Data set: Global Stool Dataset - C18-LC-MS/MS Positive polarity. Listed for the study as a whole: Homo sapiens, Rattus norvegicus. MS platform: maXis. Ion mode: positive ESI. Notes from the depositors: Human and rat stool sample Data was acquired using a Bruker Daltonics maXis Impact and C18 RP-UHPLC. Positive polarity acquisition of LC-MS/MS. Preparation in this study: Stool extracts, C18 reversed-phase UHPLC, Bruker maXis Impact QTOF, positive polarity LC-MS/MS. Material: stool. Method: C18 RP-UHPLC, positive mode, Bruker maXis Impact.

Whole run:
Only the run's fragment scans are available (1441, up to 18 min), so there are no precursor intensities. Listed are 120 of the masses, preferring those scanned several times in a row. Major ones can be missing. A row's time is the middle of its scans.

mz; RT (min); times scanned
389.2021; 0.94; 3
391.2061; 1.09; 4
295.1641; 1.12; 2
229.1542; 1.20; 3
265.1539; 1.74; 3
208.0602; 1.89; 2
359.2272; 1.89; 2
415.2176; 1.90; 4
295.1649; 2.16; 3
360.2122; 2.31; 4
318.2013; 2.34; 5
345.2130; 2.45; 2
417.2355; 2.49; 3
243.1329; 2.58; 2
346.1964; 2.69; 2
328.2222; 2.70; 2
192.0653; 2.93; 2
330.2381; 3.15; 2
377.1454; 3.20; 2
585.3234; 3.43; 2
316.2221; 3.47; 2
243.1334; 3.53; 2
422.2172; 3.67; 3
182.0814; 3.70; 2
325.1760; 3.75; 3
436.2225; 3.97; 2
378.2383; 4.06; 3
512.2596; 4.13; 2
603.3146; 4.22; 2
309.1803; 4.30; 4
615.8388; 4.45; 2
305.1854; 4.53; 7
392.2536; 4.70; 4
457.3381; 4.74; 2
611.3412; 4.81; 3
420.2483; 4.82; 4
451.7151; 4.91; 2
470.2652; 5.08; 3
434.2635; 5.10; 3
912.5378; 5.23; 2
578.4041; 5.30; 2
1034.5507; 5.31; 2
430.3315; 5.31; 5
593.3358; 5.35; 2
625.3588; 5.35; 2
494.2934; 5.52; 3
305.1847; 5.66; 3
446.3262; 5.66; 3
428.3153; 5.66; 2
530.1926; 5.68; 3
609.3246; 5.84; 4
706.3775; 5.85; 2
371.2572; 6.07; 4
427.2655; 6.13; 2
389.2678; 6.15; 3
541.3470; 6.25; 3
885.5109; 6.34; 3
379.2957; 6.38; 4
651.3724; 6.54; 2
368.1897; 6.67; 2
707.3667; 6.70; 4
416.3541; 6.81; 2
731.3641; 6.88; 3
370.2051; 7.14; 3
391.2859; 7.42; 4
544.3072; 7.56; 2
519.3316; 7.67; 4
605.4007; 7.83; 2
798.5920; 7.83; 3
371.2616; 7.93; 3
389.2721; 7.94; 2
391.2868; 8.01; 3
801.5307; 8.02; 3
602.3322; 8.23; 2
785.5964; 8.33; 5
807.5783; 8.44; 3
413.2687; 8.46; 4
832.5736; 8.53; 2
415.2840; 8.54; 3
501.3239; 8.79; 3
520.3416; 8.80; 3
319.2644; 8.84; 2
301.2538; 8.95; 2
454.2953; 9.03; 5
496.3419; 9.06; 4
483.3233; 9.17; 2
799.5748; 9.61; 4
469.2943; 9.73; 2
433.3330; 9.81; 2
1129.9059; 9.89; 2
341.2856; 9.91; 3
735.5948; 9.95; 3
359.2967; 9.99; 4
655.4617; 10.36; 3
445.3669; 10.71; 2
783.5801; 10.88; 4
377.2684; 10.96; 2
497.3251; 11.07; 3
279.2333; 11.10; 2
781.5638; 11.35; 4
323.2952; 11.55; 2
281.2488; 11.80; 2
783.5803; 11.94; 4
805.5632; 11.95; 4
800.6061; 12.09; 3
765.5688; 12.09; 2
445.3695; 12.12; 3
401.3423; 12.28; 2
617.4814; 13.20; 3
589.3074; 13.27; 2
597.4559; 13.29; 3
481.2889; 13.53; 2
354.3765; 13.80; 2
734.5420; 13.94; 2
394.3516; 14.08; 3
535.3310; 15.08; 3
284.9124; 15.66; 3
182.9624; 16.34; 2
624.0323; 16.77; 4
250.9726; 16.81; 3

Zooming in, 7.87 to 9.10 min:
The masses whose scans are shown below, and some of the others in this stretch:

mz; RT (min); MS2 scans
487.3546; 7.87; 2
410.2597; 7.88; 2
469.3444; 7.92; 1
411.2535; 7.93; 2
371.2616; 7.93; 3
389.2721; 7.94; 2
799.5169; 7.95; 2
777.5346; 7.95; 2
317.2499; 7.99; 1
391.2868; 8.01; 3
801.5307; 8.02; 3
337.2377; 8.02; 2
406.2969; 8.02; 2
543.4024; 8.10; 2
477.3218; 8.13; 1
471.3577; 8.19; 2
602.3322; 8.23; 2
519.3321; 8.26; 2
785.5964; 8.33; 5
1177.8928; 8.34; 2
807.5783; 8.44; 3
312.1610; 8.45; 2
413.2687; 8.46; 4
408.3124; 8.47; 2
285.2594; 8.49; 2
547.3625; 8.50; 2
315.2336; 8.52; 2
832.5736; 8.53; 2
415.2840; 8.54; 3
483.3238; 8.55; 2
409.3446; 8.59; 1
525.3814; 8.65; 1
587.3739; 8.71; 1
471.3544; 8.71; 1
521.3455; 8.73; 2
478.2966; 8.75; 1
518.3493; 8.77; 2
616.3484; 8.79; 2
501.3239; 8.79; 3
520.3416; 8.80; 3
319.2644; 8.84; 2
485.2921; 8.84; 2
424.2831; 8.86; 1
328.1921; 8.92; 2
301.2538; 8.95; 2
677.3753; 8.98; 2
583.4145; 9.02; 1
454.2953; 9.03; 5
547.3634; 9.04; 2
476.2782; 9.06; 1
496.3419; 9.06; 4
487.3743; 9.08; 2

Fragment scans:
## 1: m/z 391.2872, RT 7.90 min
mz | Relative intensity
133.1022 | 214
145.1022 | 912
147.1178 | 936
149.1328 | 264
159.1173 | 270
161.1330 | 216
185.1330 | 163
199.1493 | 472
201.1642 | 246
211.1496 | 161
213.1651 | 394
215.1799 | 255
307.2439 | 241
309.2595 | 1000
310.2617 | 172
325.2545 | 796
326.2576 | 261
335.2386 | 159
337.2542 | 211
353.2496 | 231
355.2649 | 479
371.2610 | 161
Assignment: Ion formula C24H39O4+; adduct and structure open. This scan alone may not settle the call. Confidence 0.91.
Fragment ions:
- 133.1022 C10H13+
- 145.1022 C11H13+
- 147.1178 C11H15+
- 149.1328 C11H17+
- 159.1173 C12H15+
- 161.1330 C12H17+
- 185.1330 C14H17+
- 199.1493 C15H19+ (C9H20O4 lost)
- 201.1642 C15H21+ (C9H18O4 lost)
- 211.1496 C16H19+
- 213.1651 C16H21+ (C8H18O4 lost)
- 215.1799 C16H23+ (C8H16O4 lost)
- 307.2439 C23H31+
- 309.2595 C23H33+
- 325.2545 C23H33O+
- 337.2542 C24H33O+ (3 H2O lost)
- 355.2649 C24H35O2+ (2 H2O lost)

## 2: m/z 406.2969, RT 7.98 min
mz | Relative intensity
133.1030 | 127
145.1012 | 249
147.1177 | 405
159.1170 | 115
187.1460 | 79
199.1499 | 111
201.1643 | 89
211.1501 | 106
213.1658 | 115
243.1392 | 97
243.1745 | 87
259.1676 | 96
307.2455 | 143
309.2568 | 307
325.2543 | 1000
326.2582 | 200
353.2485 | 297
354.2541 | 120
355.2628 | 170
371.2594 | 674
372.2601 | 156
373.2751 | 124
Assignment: Likely formula C24H36O4 ([M+NH4]+, ion C24H40NO4+). Confidence 0.95. Class: Steroids and steroid derivatives.
Fragment ions:
- 133.1030 C10H13+
- 145.1012 C11H13+
- 147.1177 C11H15+
- 159.1170 C12H15+
- 199.1499 C15H19+
- 201.1643 C15H21+
- 211.1501 C16H19+
- 213.1658 C16H21+ (C8H19NO4 lost)
- 243.1745 C17H23O+ (C7H17NO3 lost)
- 259.1676 C17H23O2+ (C7H17NO2 lost)
- 307.2455 C23H31+
- 309.2568 C23H33+
- 325.2543 C23H33O+
- 353.2485 C24H33O2+ (2 H2O + NH3 lost)
- 371.2594 C24H35O3+ (H2O + NH3 lost)
Chance of each structure for C24H36O4 [M+NH4]+:
- 3,12-Diketocholanic acid, CC(CCC(=O)O)C1CCC2C3CCC4CC(=O)CCC4(C)C3CC(=O)C12C: 45%
- 3,7-Diketocholanic acid, CC(CCC(=O)O)C1CCC2C3C(=O)CC4CC(=O)CCC4(C)C3CCC12C: 7%
- other: 48%

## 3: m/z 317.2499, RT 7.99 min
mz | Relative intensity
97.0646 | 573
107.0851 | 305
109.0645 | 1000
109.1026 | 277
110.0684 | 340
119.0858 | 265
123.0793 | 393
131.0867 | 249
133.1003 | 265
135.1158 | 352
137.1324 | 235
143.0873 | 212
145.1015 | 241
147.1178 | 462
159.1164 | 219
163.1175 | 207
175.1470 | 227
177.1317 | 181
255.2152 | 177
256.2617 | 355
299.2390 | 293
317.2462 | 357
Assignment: [M+H]+ of C21H32O2. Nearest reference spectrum 4-pregnen-20alpha-ol-3-one, CC(O)C1CCC2C3CC=C4CC(=O)CCC4(C)C3CCC12C; the fit is partial, so an isomer is as likely.
Fragment ions:
- 97.0646 C6H9O+
- 107.0851 C8H11+
- 109.0645 C7H9O+
- 109.1026 C8H13+
- 119.0858 C9H11+ (C12H22O2 lost)
- 123.0793 C8H11O+ (C13H22O lost)
- 131.0867 C10H11+ (C11H22O2 lost)
- 133.1003 C10H13+ (C11H20O2 lost)
- 135.1158 C10H15+ (C11H18O2 lost)
- 145.1015 C11H13+ (C10H20O2 lost)
- 147.1178 C11H15+ (C10H18O2 lost)
- 159.1164 C12H15+ (C9H18O2 lost)
- 175.1470 C13H19+ (C8H14O2 lost)
- 299.2390 C21H31O+ (H2O lost)
- 317.2462 C21H33O2+ (precursor)

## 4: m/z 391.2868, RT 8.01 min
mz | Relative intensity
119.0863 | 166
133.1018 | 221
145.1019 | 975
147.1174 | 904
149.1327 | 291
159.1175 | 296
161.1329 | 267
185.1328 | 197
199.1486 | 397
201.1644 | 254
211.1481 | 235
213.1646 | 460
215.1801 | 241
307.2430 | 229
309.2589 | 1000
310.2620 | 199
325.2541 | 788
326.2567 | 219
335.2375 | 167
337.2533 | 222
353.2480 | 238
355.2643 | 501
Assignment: C24H38O4, [M+H]+: 12-Ketolithocholic acid or an isomer (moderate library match). CC(CCC(=O)O)C1CCC2C3CCC4CC(O)CCC4(C)C3CC(=O)C12C.
Fragment ions:
- 119.0863 C9H11+
- 133.1018 C10H13+
- 145.1019 C11H13+
- 147.1174 C11H15+
- 149.1327 C11H17+
- 159.1175 C12H15+
- 161.1329 C12H17+
- 185.1328 C14H17+
- 199.1486 C15H19+ (C9H20O4 lost)
- 201.1644 C15H21+ (C9H18O4 lost)
- 213.1646 C16H21+ (C8H18O4 lost)
- 215.1801 C16H23+ (C8H16O4 lost)
- 309.2589 C23H33+
- 337.2533 C24H33O+ (3 H2O lost)
- 355.2643 C24H35O2+ (2 H2O lost)

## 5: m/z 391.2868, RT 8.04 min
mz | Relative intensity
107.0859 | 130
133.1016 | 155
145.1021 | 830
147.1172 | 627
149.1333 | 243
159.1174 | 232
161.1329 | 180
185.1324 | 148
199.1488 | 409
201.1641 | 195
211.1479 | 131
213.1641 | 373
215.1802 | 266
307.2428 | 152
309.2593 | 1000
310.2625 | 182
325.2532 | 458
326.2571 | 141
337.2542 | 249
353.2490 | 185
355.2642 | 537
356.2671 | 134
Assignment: C24H38O4, [M+H]+: 12-Ketolithocholic acid or an isomer (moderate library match). CC(CCC(=O)O)C1CCC2C3CCC4CC(O)CCC4(C)C3CC(=O)C12C. Class: Lipids and lipid-like molecules > Steroids and steroid derivatives.
Fragment ions:
- 107.0859 C8H11+
- 133.1016 C10H13+
- 145.1021 C11H13+
- 147.1172 C11H15+
- 149.1333 C11H17+
- 159.1174 C12H15+
- 161.1329 C12H17+
- 185.1324 C14H17+
- 199.1488 C15H19+ (C9H20O4 lost)
- 201.1641 C15H21+ (C9H18O4 lost)
- 213.1641 C16H21+ (C8H18O4 lost)
- 215.1802 C16H23+ (C8H16O4 lost)
- 309.2593 C23H33+
- 337.2542 C24H33O+ (3 H2O lost)
- 355.2642 C24H35O2+ (2 H2O lost)

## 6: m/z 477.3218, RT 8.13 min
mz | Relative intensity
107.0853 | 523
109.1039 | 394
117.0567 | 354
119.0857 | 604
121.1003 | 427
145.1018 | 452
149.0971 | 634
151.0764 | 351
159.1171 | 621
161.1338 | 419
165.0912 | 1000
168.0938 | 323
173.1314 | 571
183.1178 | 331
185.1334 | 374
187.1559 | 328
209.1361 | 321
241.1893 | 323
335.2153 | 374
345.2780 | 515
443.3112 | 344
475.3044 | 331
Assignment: Mass differences fit C5H8O4 to 345.2780. Formula: undetermined. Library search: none.

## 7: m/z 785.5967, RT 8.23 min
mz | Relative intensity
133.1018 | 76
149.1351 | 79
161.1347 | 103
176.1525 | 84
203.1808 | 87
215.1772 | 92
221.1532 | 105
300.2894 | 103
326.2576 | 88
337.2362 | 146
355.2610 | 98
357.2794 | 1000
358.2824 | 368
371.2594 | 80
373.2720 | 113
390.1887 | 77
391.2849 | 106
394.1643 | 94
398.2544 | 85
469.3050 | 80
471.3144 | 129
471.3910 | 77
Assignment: Ion formula C48H81O8+; adduct and structure open. Confidence 0.97.
Fragment ions:
- 133.1018 C10H13+
- 161.1347 C12H17+
- 203.1808 C15H23+
- 221.1532 C14H21O2+
- 337.2362 C20H33O4+
- 355.2610 C24H35O2+
- 357.2794 C24H37O2+
- 371.2594 C24H35O3+
- 373.2720 C24H37O3+
- 391.2849 C24H39O4+
- 471.3144 C29H43O5+

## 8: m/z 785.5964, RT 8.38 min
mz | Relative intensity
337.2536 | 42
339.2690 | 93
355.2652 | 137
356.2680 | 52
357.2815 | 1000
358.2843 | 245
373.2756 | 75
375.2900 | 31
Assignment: Ion formula C48H81O8+; adduct and structure open. Confidence 1.00. Class: Steroids and steroid derivatives.
Fragment ions:
- 337.2536 C24H33O+
- 339.2690 C24H35O+
- 355.2652 C24H35O2+
- 357.2815 C24H37O2+
- 373.2756 C24H37O3+

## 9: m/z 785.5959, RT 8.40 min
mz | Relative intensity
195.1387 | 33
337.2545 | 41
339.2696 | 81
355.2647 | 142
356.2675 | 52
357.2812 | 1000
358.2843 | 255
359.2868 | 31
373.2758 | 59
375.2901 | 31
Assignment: Ion formula C48H81O8+; adduct and structure open. Confidence 1.00.
Fragment ions:
- 337.2545 C24H33O+
- 339.2696 C24H35O+
- 355.2647 C24H35O2+
- 357.2812 C24H37O2+
- 373.2758 C24H37O3+

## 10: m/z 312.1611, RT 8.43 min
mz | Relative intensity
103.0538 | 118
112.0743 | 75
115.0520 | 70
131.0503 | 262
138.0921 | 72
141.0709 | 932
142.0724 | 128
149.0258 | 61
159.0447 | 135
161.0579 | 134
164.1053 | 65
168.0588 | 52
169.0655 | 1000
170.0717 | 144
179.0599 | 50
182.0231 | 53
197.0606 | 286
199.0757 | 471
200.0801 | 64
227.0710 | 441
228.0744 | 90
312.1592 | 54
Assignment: Ion formula C19H22NO3+; adduct and structure open. Confidence 1.00. Class: Benzodioxoles.
Fragment ions:
- 103.0538 C8H7+
- 112.0743 C6H10NO+
- 131.0503 C9H7O+ (C10H15NO2 lost)
- 138.0921 C8H12NO+ (C11H10O2 lost)
- 141.0709 C11H9+ (C8H13NO3 lost)
- 159.0447 C10H7O2+ (C9H15NO lost)
- 169.0655 C12H9O+ (C7H13NO2 lost)
- 197.0606 C13H9O2+ (C6H13NO lost)
- 199.0757 C13H11O2+ (C6H11NO lost)
- 227.0710 C14H11O3+ (C5H11N lost)
- 312.1592 C19H22NO3+ (precursor)

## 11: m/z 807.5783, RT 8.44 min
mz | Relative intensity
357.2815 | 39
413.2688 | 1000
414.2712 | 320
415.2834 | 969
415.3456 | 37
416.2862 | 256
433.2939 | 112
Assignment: Ion formula C48H80NaO8+; adduct and structure open. Confidence 1.00.

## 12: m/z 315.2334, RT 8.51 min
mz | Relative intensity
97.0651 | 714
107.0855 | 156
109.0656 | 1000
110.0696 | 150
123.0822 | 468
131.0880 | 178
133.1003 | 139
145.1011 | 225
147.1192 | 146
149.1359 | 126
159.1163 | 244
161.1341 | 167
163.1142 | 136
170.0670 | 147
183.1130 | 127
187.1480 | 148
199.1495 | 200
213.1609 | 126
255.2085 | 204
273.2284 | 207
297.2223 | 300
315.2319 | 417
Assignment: Ion formula C21H31O2+; adduct and structure open. Confidence 1.00. Class: Steroids and steroid derivatives.
Fragment ions:
- 97.0651 C6H9O+
- 107.0855 C8H11+
- 109.0656 C7H9O+
- 123.0822 C8H11O+ (C13H20O lost)
- 133.1003 C10H13+ (C11H18O2 lost)
- 145.1011 C11H13+ (C10H18O2 lost)
- 159.1163 C12H15+ (C9H16O2 lost)
- 161.1341 C12H17+ (C9H14O2 lost)
- 187.1480 C14H19+ (C7H12O2 lost)
- 199.1495 C15H19+ (C6H12O2 lost)
- 255.2085 C19H27+ (C2H4O2 lost)
- 297.2223 C21H29O+ (H2O lost)
- 315.2319 C21H31O2+ (precursor)
Chance of each structure:
- progesterone, CC(=O)C1CCC2C3CCC4=CC(=O)CCC4(C)C3CCC12C as [M+H]+: 13%
- CC(O)(O)C1CCC2C3CCC4=CC(=O)CCC4(C)C3CCC21C as [M+H-H2O]+: 4%
- other: 83%

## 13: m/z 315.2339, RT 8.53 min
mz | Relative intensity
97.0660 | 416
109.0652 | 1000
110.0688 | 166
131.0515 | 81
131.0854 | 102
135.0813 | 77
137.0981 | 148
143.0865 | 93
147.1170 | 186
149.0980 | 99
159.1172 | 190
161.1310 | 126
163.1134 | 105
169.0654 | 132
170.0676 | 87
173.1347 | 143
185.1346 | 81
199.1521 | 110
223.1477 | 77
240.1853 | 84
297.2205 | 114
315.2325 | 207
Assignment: Likely formula C21H30O2 ([M+H]+, ion C21H31O2+). Confidence 0.91.
Fragment ions:
- 97.0660 C6H9O+
- 109.0652 C7H9O+
- 131.0854 C10H11+ (C11H20O2 lost)
- 135.0813 C9H11O+ (C12H20O lost)
- 137.0981 C9H13O+ (C12H18O lost)
- 143.0865 C11H11+ (C10H20O2 lost)
- 147.1170 C11H15+ (C10H16O2 lost)
- 149.0980 C10H13O+ (C11H18O lost)
- 159.1172 C12H15+ (C9H16O2 lost)
- 161.1310 C12H17+ (C9H14O2 lost)
- 163.1134 C11H15O+ (C10H16O lost)
- 169.0654 C12H9O+
- 173.1347 C13H17+ (C8H14O2 lost)
- 185.1346 C14H17+ (C7H14O2 lost)
- 297.2205 C21H29O+ (H2O lost)
- 315.2325 C21H31O2+ (precursor)
Chance of each structure for C21H30O2 [M+H]+:
- Progesterone, CC(=O)C1CCC2C3CC=C4CC(=O)CCC4(C)C3CCC12C: 22%
- CC=C1C(O)CC2C3CC=C4CC(=O)CCC4(C)C3CCC12C: 10%
- C=CC1(O)CCC2C3CC=C4CC(=O)CCC4(C)C3CCC21C: 6%
- other: 62%

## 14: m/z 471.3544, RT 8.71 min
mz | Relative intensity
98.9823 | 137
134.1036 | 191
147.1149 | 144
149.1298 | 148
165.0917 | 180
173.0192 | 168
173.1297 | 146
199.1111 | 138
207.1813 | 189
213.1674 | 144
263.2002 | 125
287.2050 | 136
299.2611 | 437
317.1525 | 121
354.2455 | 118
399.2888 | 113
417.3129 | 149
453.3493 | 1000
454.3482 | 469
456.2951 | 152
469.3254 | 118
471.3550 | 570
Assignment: Best ion formula, uncertain: C29H47N2O3+. This scan alone may not settle the call. Confidence 0.75.
Fragment ions:
- 147.1149 C6H15N2O2+
- 149.1298 C6H17N2O2+
- 165.0917 C10H13O2+
- 173.1297 C8H17N2O2+
- 199.1111 C14H15O+
- 263.2002 C17H27O2+
- 354.2455 C23H32NO2+ (C6H15NO lost)
- 399.2888 C26H39O3+ (C3H8N2 lost)
- 417.3129 C25H41N2O3+ (C4H6 lost)
- 453.3493 C29H45N2O2+ (H2O lost)
- 471.3550 C29H47N2O3+ (precursor)

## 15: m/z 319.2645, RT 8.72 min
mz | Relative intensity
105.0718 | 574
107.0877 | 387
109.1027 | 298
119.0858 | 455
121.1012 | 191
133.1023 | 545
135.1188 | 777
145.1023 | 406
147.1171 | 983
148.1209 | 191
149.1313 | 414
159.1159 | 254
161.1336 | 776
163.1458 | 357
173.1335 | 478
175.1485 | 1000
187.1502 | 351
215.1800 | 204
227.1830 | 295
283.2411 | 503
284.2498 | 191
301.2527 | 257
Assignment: Ion formula C21H35O2+; adduct and structure open. Confidence 1.00. Class: Steroids and steroid derivatives.
Fragment ions:
- 105.0718 C8H9+
- 109.1027 C8H13+
- 119.0858 C9H11+
- 121.1012 C9H13+ (C12H22O2 lost)
- 133.1023 C10H13+ (C11H22O2 lost)
- 135.1188 C10H15+ (C11H20O2 lost)
- 145.1023 C11H13+ (C10H22O2 lost)
- 147.1171 C11H15+ (C10H20O2 lost)
- 149.1313 C11H17+ (C10H18O2 lost)
- 159.1159 C12H15+ (C9H20O2 lost)
- 161.1336 C12H17+ (C9H18O2 lost)
- 173.1335 C13H17+ (C8H18O2 lost)
- 175.1485 C13H19+ (C8H16O2 lost)
- 187.1502 C14H19+ (C7H16O2 lost)
- 215.1800 C16H23+ (C5H12O2 lost)
- 283.2411 C21H31+ (2 H2O lost)
- 301.2527 C21H33O+ (H2O lost)

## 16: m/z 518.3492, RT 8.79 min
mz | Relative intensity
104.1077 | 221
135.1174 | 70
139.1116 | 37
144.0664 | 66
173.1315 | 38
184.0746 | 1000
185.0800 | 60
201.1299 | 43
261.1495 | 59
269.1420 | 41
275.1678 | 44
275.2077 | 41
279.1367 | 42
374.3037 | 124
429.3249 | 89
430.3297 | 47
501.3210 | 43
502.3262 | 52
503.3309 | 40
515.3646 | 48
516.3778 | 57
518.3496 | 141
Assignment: Formula candidates: C30H48NO6+ 0.76; C27H52NO6S+ 0.10. Assuming C30H48NO6+: fragment formulas: 501.3210 C30H45O6+, 279.1367 C19H19O2+, 261.1495 C16H21O3+, 201.1299 C14H17O+, 144.0664 C6H10NO3+, 135.1174 C10H15+, 104.1077 C5H14NO+. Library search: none.

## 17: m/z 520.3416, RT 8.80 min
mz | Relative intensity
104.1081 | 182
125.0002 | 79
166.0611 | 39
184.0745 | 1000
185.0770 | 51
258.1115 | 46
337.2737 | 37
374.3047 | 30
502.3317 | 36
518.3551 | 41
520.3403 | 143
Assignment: Level 3: LPC 18:2 | C26H50NO7P | [M+H]+.
Fragment ions:
- 104.1081 C5H14NO+
- 125.0002 C2H6O4P+
- 520.3403 C26H51NO7P+ (precursor)

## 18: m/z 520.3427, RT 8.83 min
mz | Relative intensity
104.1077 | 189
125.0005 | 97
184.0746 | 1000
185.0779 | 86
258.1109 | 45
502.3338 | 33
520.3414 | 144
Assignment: LPC 18:2, C26H50NO7P, [M+H]+; lysophosphatidylcholine by its class-specific fragments.
Fragment ions:
- 104.1077 C5H14NO+
- 125.0005 C2H6O4P+
- 520.3414 C26H51NO7P+ (precursor)

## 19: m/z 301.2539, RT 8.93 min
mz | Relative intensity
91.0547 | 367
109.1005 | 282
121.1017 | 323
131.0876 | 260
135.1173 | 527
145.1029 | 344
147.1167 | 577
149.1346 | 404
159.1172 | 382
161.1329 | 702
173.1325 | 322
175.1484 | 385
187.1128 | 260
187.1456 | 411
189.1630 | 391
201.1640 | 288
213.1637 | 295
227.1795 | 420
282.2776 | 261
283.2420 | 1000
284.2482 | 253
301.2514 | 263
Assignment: Ion formula C21H33O+; adduct and structure open. Confidence 1.00. Class: Steroids and steroid derivatives.
Fragment ions:
- 91.0547 C7H7+
- 109.1005 C8H13+ (C13H20O lost)
- 121.1017 C9H13+ (C12H20O lost)
- 131.0876 C10H11+ (C11H22O lost)
- 135.1173 C10H15+ (C11H18O lost)
- 145.1029 C11H13+ (C10H20O lost)
- 147.1167 C11H15+ (C10H18O lost)
- 149.1346 C11H17+ (C10H16O lost)
- 159.1172 C12H15+ (C9H18O lost)
- 161.1329 C12H17+ (C9H16O lost)
- 173.1325 C13H17+ (C8H16O lost)
- 175.1484 C13H19+ (C8H14O lost)
- 187.1128 C13H15O+ (C8H18 lost)
- 189.1630 C14H21+ (C7H12O lost)
- 201.1640 C15H21+ (C6H12O lost)
- 213.1637 C16H21+ (C5H12O lost)
- 227.1795 C17H23+ (C4H10O lost)
- 283.2420 C21H31+ (H2O lost)
- 301.2514 C21H33O+ (precursor)

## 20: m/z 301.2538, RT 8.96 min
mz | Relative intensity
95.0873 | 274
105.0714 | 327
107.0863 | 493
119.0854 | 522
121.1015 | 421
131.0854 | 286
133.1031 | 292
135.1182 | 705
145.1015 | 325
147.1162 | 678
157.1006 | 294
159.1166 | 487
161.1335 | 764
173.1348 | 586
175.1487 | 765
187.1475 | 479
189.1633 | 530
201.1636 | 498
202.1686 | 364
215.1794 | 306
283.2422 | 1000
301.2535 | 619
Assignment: Ion formula C21H33O+; adduct and structure open. Confidence 1.00. Class: Steroids and steroid derivatives.
Fragment ions:
- 95.0873 C7H11+
- 105.0714 C8H9+ (C13H24O lost)
- 107.0863 C8H11+ (C13H22O lost)
- 119.0854 C9H11+ (C12H22O lost)
- 121.1015 C9H13+ (C12H20O lost)
- 131.0854 C10H11+ (C11H22O lost)
- 133.1031 C10H13+ (C11H20O lost)
- 135.1182 C10H15+ (C11H18O lost)
- 145.1015 C11H13+ (C10H20O lost)
- 147.1162 C11H15+ (C10H18O lost)
- 157.1006 C12H13+ (C9H20O lost)
- 159.1166 C12H15+ (C9H18O lost)
- 161.1335 C12H17+ (C9H16O lost)
- 173.1348 C13H17+ (C8H16O lost)
- 175.1487 C13H19+ (C8H14O lost)
- 187.1475 C14H19+ (C7H14O lost)
- 189.1633 C14H21+ (C7H12O lost)
- 201.1636 C15H21+ (C6H12O lost)
- 215.1794 C16H23+ (C5H10O lost)
- 283.2422 C21H31+ (H2O lost)
- 301.2535 C21H33O+ (precursor)

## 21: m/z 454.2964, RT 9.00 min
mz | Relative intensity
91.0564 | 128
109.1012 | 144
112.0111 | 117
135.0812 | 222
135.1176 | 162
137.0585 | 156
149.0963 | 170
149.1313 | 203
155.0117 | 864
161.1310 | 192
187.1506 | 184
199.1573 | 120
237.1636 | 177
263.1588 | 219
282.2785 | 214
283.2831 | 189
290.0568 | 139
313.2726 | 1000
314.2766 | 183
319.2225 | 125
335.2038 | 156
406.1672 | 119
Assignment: LPE 16:0, C21H44NO7P, [M+H]+; lysophosphatidylethanolamine by its class-specific fragments. The spectrum gives chain length, not branching or attachment site.
Fragment ions:
- 109.1012 C8H13+
- 135.0812 C9H11O+
- 135.1176 C10H15+
- 137.0585 C8H9O2+
- 149.0963 C10H13O+
- 149.1313 C11H17+
- 161.1310 C12H17+
- 187.1506 C14H19+
- 282.2785 C18H36NO+ (C3H9O6P lost)
- 313.2726 C19H37O3+ (C2H8NO4P lost)

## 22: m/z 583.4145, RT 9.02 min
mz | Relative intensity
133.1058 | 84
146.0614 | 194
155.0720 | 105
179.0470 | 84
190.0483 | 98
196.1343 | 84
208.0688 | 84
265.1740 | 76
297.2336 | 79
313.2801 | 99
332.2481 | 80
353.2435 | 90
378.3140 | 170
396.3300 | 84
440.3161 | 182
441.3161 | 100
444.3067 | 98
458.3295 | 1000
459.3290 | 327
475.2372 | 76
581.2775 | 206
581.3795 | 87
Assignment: Formula candidates: C35H55N2O5+ 0.76. The first would be C35H54N2O5 as [M+H]+. Assuming C35H55N2O5+: assigned product ions: 459.3290 C32H43O2+, 458.3295 C28H44NO4+, 444.3067 C27H42NO4+, 440.3161 C28H42NO3+, 396.3300 C27H42NO+, 378.3140 C27H40N+, 353.2435 C19H33N2O4+, 297.2336 C20H29N2+, 265.1740 C11H25N2O5+, 196.1343 C11H18NO2+, 190.0483 C10H8NO3+, 179.0470 C8H7N2O3+, 155.0720 C8H11O3+, 146.0614 C9H8NO+. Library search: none.

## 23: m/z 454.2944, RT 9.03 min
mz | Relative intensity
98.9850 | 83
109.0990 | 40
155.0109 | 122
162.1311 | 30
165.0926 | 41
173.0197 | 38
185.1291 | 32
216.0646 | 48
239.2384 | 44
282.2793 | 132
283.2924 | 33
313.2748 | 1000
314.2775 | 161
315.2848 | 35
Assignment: Fragments are those of a lysophosphatidylethanolamine. Mass fits LPE 16:0, C21H44NO7P, as [M+H]+. The spectrum gives chain length, not branching or attachment site.
Fragment ions:
- 98.9850 H4O4P+
- 155.0109 C3H8O5P+
- 165.0926 C10H13O2+
- 239.2384 C16H31O+
- 282.2793 C18H36NO+ (C3H9O6P lost)
- 313.2748 C19H37O3+ (C2H8NO4P lost)

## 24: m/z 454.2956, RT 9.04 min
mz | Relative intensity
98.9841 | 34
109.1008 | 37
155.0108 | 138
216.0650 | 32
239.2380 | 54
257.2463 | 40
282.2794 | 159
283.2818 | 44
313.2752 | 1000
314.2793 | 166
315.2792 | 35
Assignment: LPE 16:0, C21H44NO7P, [M+H]+; lysophosphatidylethanolamine by its class-specific fragments. Branching and the place of the chain on the backbone are not determined.
Fragment ions:
- 155.0108 C3H8O5P+
- 239.2380 C16H31O+
- 257.2463 C16H33O2+ (C5H12NO5P lost)
- 282.2794 C18H36NO+ (C3H9O6P lost)
- 313.2752 C19H37O3+ (C2H8NO4P lost)

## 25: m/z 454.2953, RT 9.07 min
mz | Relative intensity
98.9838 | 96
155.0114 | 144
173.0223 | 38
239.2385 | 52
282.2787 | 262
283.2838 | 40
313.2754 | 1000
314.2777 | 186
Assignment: [M+H]+ of LPE 16:0, C21H44NO7P (rule-based lipid annotation). Branching and the place of the chain on the backbone are not determined.
Fragment ions:
- 98.9838 H4O4P+
- 239.2385 C16H31O+
- 282.2787 C18H36NO+ (C3H9O6P lost)
- 313.2754 C19H37O3+ (C2H8NO4P lost)

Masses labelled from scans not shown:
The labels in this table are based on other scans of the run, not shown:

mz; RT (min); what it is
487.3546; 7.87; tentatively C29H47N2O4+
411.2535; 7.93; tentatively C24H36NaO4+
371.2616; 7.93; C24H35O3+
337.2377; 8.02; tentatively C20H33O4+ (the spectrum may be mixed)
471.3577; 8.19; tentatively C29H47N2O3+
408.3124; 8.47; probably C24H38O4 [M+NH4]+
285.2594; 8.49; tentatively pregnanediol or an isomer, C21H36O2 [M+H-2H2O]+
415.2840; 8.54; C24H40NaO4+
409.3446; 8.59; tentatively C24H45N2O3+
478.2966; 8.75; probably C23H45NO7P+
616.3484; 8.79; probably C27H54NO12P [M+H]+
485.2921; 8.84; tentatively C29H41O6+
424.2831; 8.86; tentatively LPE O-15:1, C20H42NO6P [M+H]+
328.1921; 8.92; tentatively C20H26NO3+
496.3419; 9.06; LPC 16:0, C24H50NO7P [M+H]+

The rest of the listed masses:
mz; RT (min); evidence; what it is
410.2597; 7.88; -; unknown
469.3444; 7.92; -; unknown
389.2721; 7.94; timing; probably [M+H]+ of the molecule that gives 406.2969 (C24H36O4)
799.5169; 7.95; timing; probably [2M+Na]+ of the molecule that gives 406.2969 (C24H36O4)
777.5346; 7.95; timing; probably [2M+H]+ of the molecule that gives 406.2969 (C24H36O4)
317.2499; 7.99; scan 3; tentatively 4-pregnen-20alpha-ol-3-one or an isomer, C21H32O2 [M+H]+
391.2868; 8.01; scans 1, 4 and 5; tentatively 12-Ketolithocholic acid or an isomer, C24H38O4 [M+H]+
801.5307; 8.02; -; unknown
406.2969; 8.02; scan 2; probably C24H36O4 [M+NH4]+
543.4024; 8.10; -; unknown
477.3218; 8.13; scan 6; unknown
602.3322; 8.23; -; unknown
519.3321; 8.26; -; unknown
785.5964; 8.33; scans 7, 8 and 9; C48H81O8+
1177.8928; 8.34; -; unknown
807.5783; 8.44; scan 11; C48H80NaO8+
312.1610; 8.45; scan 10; C19H22NO3+
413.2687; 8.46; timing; probably [M+Na]+ of the molecule that gives 408.3124 (C24H38O4)
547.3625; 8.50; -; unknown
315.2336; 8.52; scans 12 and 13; probably C21H30O2 [M+H]+
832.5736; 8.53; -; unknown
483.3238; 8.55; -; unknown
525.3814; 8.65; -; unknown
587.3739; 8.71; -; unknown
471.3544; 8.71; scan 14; tentatively C29H47N2O3+
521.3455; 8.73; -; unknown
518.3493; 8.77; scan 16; unknown
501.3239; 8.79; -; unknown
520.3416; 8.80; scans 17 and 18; LPC 18:2, C26H50NO7P [M+H]+
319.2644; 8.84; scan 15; C21H35O2+
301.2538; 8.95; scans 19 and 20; C21H33O+
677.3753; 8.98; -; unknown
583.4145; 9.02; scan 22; unknown
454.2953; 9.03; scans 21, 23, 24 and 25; LPE 16:0, C21H44NO7P [M+H]+
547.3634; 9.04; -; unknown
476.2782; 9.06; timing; probably [M+Na]+ of the molecule that gives 454.2953 (LPE 16:0)
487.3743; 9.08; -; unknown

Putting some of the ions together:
- At 8.02 min, 4 masses probably come from one molecule, C24H36O4: 406.2969 [M+NH4]+, 389.2721 [M+H]+, 777.5346 [2M+H]+ and 799.5169 [2M+Na]+.
- At 8.47 min, 2 masses probably come from one molecule, C24H38O4: 408.3124 [M+NH4]+ and 413.2687 [M+Na]+.
- At 9.03 min, 2 masses probably come from one molecule, LPE 16:0 (C21H44NO7P): 454.2953 [M+H]+ and 476.2782 [M+Na]+.